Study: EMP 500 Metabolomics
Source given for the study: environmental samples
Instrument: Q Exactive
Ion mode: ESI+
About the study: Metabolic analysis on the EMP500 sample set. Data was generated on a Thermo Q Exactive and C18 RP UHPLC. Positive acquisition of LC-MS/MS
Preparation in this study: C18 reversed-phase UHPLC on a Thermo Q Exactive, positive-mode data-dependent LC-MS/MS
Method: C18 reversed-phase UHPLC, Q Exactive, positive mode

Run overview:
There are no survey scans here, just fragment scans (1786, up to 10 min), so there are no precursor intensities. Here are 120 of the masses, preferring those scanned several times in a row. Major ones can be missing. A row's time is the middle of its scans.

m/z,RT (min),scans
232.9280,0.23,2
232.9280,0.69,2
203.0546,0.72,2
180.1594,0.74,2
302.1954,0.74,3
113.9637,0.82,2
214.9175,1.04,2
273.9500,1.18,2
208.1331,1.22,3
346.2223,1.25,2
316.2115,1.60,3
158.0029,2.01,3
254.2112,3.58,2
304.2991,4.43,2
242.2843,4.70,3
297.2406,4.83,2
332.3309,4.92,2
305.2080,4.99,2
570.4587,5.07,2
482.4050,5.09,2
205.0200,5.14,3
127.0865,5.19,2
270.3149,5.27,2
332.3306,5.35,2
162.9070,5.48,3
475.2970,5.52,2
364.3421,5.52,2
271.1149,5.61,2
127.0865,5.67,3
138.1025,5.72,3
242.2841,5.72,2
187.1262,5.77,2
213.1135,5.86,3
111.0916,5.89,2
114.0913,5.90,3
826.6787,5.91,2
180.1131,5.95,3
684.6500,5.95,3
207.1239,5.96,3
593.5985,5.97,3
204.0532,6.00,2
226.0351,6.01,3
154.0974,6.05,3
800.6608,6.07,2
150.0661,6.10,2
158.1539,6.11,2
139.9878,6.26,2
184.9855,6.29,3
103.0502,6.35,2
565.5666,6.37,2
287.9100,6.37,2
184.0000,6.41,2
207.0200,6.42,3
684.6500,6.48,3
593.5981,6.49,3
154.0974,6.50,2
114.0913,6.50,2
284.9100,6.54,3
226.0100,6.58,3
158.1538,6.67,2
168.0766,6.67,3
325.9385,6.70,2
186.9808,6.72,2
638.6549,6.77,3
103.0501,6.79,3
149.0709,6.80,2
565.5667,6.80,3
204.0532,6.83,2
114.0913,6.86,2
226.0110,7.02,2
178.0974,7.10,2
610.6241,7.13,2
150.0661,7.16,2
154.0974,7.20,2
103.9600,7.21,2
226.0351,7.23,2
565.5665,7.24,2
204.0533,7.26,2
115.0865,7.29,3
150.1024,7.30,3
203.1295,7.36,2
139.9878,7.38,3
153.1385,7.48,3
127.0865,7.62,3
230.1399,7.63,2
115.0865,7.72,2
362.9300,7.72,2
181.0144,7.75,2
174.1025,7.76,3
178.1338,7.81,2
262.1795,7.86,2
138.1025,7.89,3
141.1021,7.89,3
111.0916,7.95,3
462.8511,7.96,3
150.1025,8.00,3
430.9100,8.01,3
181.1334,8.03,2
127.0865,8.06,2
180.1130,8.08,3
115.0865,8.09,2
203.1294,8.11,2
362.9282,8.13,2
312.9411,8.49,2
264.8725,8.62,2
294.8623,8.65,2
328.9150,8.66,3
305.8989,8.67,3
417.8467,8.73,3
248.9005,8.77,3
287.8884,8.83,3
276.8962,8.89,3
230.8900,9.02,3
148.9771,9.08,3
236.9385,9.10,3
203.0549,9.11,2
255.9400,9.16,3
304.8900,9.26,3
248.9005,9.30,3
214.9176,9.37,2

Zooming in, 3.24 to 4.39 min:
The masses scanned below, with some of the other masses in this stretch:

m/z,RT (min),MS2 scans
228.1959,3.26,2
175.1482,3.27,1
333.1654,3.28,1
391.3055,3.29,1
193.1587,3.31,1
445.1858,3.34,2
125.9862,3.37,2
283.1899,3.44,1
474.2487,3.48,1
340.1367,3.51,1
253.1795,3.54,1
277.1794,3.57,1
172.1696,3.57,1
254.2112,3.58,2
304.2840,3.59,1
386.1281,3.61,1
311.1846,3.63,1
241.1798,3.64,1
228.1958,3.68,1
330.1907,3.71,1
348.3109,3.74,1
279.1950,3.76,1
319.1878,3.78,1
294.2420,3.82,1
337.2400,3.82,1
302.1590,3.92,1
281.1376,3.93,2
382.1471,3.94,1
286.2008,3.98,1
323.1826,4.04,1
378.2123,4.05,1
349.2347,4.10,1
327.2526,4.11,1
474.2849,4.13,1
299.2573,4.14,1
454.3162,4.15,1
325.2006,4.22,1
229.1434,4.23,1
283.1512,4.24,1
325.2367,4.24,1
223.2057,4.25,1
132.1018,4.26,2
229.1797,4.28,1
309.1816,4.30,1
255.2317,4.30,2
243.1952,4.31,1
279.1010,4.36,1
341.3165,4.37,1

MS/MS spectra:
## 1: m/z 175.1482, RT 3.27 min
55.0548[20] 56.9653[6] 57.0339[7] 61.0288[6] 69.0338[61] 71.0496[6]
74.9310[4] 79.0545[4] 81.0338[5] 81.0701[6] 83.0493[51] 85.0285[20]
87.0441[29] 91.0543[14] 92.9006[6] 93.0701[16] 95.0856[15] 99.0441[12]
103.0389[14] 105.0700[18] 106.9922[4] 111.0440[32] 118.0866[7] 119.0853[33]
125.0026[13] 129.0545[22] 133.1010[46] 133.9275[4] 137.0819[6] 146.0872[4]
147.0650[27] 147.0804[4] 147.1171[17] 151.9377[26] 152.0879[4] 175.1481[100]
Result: Losses from the precursor: C2H4 to 147.1171, C3H6 to 133.1010, C4H8 to 119.0853. Fragments: 133.1010 C10H13+, 119.0853 C9H11+, 55.0548 C4H7+. Ion formula probably C13H19+. May be an in-source fragment. Much of the strong signal is not assigned to this ion.

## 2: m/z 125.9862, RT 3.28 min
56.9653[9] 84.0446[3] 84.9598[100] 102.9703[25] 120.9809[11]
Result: Reads as calcium adduct ion (CaC3H4NO2+). (p = 0.65)

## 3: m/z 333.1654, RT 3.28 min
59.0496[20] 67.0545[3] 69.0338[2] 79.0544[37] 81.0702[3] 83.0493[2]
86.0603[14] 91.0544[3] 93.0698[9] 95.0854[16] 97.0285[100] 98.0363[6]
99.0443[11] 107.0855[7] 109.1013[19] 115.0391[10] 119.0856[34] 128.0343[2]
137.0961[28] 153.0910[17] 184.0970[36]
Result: Ion formula probably C17H26NaO5+. This ion alone may not settle the call. (p = 0.51)

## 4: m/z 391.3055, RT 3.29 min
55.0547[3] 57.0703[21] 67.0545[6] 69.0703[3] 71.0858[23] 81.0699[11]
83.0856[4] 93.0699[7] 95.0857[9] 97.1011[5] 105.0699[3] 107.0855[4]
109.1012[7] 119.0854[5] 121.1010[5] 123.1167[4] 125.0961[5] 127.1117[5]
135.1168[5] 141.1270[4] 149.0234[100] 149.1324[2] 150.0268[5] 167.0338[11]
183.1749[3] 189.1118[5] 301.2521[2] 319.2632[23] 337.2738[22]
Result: Losses from the precursor: 3 H2O to 337.2738. Ion C21H43O6+, likely [M+H]+ of C21H42O6; structure open.

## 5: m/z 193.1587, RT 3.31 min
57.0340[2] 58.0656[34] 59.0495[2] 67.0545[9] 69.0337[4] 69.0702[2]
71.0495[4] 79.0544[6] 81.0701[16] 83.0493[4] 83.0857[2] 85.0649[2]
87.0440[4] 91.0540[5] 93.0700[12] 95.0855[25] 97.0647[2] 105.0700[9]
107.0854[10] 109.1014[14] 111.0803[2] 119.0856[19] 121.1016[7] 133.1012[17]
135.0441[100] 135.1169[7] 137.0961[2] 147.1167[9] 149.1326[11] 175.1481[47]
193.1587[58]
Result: Losses from the precursor: H2O to 175.1481. Fragments: 175.1481 C13H19+, 133.1012 C10H13+, 119.0856 C9H11+, 109.1014 C8H13+, 95.0855 C7H11+, 81.0701 C6H9+. The ion is C13H21O+. May be an in-source fragment. (p = 1.00)

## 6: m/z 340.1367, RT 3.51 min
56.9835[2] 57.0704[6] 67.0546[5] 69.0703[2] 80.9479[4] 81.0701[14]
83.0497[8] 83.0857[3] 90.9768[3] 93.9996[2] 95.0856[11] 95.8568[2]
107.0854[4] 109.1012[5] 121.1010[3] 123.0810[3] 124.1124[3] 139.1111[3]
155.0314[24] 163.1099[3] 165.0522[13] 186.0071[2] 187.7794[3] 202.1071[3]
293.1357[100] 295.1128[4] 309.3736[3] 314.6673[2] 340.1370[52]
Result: Fragments with one fitting formula: 109.1012 C8H13+, 95.0856 C7H11+, 83.0497 C5H7O+, 81.0701 C6H9+, 57.0704 C4H9+. Ranked ion formulas (unconfirmed): C14H23NNaO7+ 0.14. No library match.

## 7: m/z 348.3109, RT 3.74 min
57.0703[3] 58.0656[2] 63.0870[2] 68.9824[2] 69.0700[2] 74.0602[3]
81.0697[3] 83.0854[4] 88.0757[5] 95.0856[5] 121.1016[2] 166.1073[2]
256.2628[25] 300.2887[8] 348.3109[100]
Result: Ion formula probably C19H42NO4+. (p = 0.85)

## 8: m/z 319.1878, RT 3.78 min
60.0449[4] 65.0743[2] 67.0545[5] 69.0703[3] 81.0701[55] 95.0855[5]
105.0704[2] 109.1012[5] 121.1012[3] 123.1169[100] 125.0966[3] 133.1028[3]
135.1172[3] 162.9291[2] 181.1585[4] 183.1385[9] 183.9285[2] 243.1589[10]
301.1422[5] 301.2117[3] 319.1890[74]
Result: The ion is C17H28NaO4+. This ion alone may not settle the call. (p = 0.94)

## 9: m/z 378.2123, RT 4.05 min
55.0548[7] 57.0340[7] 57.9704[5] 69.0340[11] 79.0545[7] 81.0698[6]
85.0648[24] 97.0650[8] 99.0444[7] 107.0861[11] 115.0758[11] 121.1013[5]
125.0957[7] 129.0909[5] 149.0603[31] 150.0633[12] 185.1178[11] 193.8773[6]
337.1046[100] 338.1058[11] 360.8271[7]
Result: Fragments with one fitting formula: 115.0758 C6H11O2+, 107.0861 C8H11+, 99.0444 C5H7O2+, 97.0650 C6H9O+, 69.0340 C4H5O+. No confident formula. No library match.

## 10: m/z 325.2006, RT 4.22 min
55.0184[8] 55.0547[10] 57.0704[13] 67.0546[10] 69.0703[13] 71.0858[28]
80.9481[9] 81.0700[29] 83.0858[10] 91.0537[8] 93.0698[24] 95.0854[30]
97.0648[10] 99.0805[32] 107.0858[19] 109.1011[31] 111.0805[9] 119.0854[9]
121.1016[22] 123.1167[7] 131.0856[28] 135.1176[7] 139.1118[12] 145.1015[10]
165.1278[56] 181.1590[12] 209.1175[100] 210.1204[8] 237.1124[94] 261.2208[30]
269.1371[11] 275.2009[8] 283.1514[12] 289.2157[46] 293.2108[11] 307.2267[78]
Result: Losses from the precursor: C4H8 to 269.1371. Ion formula probably C18H29O5+. This spectrum alone may not be enough to confirm it. (p = 0.64)

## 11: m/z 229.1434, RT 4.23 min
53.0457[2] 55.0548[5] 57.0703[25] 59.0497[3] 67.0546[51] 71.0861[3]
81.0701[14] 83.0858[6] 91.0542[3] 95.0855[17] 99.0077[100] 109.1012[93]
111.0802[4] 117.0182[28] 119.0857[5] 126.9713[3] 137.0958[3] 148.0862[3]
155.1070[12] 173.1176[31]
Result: Ion C12H21O4+, likely [M+H]+ of C12H20O4; structure open. This scan alone may not settle the call. (p = 0.89)

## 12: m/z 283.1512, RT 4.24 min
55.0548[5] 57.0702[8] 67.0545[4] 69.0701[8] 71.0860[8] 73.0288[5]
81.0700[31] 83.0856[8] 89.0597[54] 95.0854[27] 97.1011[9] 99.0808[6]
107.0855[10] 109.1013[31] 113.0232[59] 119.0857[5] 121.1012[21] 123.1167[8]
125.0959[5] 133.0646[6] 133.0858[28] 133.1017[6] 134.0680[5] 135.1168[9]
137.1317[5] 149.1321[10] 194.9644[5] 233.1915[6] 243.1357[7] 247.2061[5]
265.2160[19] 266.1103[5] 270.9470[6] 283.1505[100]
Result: Ion C13H24NaO5+, likely [M+Na]+ of C13H24O5; structure open. This ion alone may not settle the call. (p = 0.76)

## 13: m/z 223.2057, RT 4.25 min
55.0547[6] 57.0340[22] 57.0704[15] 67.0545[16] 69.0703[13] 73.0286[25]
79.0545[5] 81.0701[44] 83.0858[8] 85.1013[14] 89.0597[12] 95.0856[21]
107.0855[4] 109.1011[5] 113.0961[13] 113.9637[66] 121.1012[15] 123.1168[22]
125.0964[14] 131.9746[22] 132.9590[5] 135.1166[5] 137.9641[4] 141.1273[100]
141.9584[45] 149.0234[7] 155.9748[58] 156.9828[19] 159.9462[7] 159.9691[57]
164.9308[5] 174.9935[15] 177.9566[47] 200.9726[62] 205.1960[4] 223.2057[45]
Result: Assigned product ions: 141.1273 C9H17O+, 123.1168 C9H15+, 81.0701 C6H9+, 57.0340 C3H5O+. Ion C15H27O+, likely [M+H]+ of C15H26O; structure open. Much of the strong signal is not assigned to this ion.

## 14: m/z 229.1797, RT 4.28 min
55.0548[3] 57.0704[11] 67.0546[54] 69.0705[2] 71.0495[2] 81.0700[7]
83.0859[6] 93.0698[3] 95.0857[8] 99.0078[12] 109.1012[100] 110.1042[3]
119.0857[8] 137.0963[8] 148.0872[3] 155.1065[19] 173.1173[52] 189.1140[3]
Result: Fragments: 109.1012 C8H13+, 67.0546 C5H7+. Ion C13H25O3+, likely [M+H]+ of C13H24O3; structure open. (p = 0.94)

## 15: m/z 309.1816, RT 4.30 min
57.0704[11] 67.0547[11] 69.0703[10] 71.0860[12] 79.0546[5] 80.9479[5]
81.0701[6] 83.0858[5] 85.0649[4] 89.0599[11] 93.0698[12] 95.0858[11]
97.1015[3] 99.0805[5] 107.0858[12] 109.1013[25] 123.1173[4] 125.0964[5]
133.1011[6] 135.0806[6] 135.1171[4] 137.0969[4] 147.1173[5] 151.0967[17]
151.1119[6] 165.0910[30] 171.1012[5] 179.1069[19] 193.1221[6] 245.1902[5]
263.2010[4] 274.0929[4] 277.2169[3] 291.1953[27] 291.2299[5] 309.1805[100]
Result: Ion formula probably C19H26NaO2+. This ion alone may not settle the call. (p = 0.88)

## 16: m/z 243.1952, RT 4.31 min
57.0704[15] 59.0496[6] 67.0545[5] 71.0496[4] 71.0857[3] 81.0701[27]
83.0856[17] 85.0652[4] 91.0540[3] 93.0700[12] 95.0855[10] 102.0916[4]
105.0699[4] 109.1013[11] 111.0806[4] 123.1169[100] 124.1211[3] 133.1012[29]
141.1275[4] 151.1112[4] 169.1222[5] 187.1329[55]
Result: Assigned ions: 187.1329 C10H19O3+, 133.1012 C10H13+, 123.1169 C9H15+, 81.0701 C6H9+. Ion C14H27O3+, likely [M+H]+ of C14H26O3; structure open. (p = 0.98). Likely class: Fatty Acyls.
Possible structures for C14H26O3 [M+H]+ (probability): butyl 9-oxodecanoate, CCCCOC(=O)CCCCCCCC(C)=O (31%); other (69%)

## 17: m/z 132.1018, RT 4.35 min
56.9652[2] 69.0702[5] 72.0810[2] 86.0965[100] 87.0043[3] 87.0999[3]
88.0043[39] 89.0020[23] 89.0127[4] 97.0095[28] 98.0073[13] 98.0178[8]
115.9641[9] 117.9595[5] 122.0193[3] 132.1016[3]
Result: Losses from the precursor: CH2O2 to 86.0965. Ion C6H14NO2+, likely [M+H]+ of C6H13NO2; structure open. Much of the strong signal is not assigned to this ion.

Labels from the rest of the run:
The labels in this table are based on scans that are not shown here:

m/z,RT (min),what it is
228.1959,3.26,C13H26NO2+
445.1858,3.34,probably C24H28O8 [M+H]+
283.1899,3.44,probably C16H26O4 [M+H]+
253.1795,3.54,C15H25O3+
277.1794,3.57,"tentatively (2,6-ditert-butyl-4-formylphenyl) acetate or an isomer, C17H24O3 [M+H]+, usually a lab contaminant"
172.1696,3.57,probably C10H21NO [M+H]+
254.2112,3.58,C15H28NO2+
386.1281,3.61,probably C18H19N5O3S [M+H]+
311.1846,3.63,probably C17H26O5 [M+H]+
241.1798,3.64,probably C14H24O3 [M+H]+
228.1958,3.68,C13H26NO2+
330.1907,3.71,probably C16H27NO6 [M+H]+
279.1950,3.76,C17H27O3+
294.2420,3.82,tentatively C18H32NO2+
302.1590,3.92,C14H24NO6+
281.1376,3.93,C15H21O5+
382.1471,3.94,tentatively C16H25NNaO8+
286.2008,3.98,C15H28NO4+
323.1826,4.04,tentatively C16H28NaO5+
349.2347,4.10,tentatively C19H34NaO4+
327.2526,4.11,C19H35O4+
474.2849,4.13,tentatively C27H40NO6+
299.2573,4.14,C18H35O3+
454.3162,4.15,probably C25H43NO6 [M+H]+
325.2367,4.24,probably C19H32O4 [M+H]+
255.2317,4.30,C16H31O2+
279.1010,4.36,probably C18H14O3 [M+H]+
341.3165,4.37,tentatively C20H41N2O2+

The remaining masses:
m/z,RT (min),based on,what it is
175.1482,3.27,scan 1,tentatively C13H19+ (the spectrum may be mixed)
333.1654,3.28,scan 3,tentatively C17H26NaO5+
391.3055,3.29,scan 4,probably C21H42O6 [M+H]+
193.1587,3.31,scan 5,C13H21O+
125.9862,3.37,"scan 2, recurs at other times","probably a calcium adduct ion (perhaps background, or a peak's tail)"
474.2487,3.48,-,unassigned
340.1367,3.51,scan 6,unassigned
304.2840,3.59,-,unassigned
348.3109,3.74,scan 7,tentatively C19H42NO4+
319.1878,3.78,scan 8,probably C17H28NaO4+
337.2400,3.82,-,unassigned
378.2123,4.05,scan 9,unassigned
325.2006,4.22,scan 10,tentatively C18H29O5+
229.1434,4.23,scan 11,probably C12H20O4 [M+H]+
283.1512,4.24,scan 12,probably C13H24O5 [M+Na]+
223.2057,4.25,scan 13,probably C15H26O [M+H]+ (the spectrum may be mixed)
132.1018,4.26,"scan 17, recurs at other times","probably C6H13NO2 [M+H]+ (the spectrum may be mixed) (perhaps background, or a peak's tail)"
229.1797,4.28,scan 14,probably C13H24O3 [M+H]+
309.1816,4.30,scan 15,tentatively C19H26NaO2+
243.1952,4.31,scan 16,probably C14H26O3 [M+H]+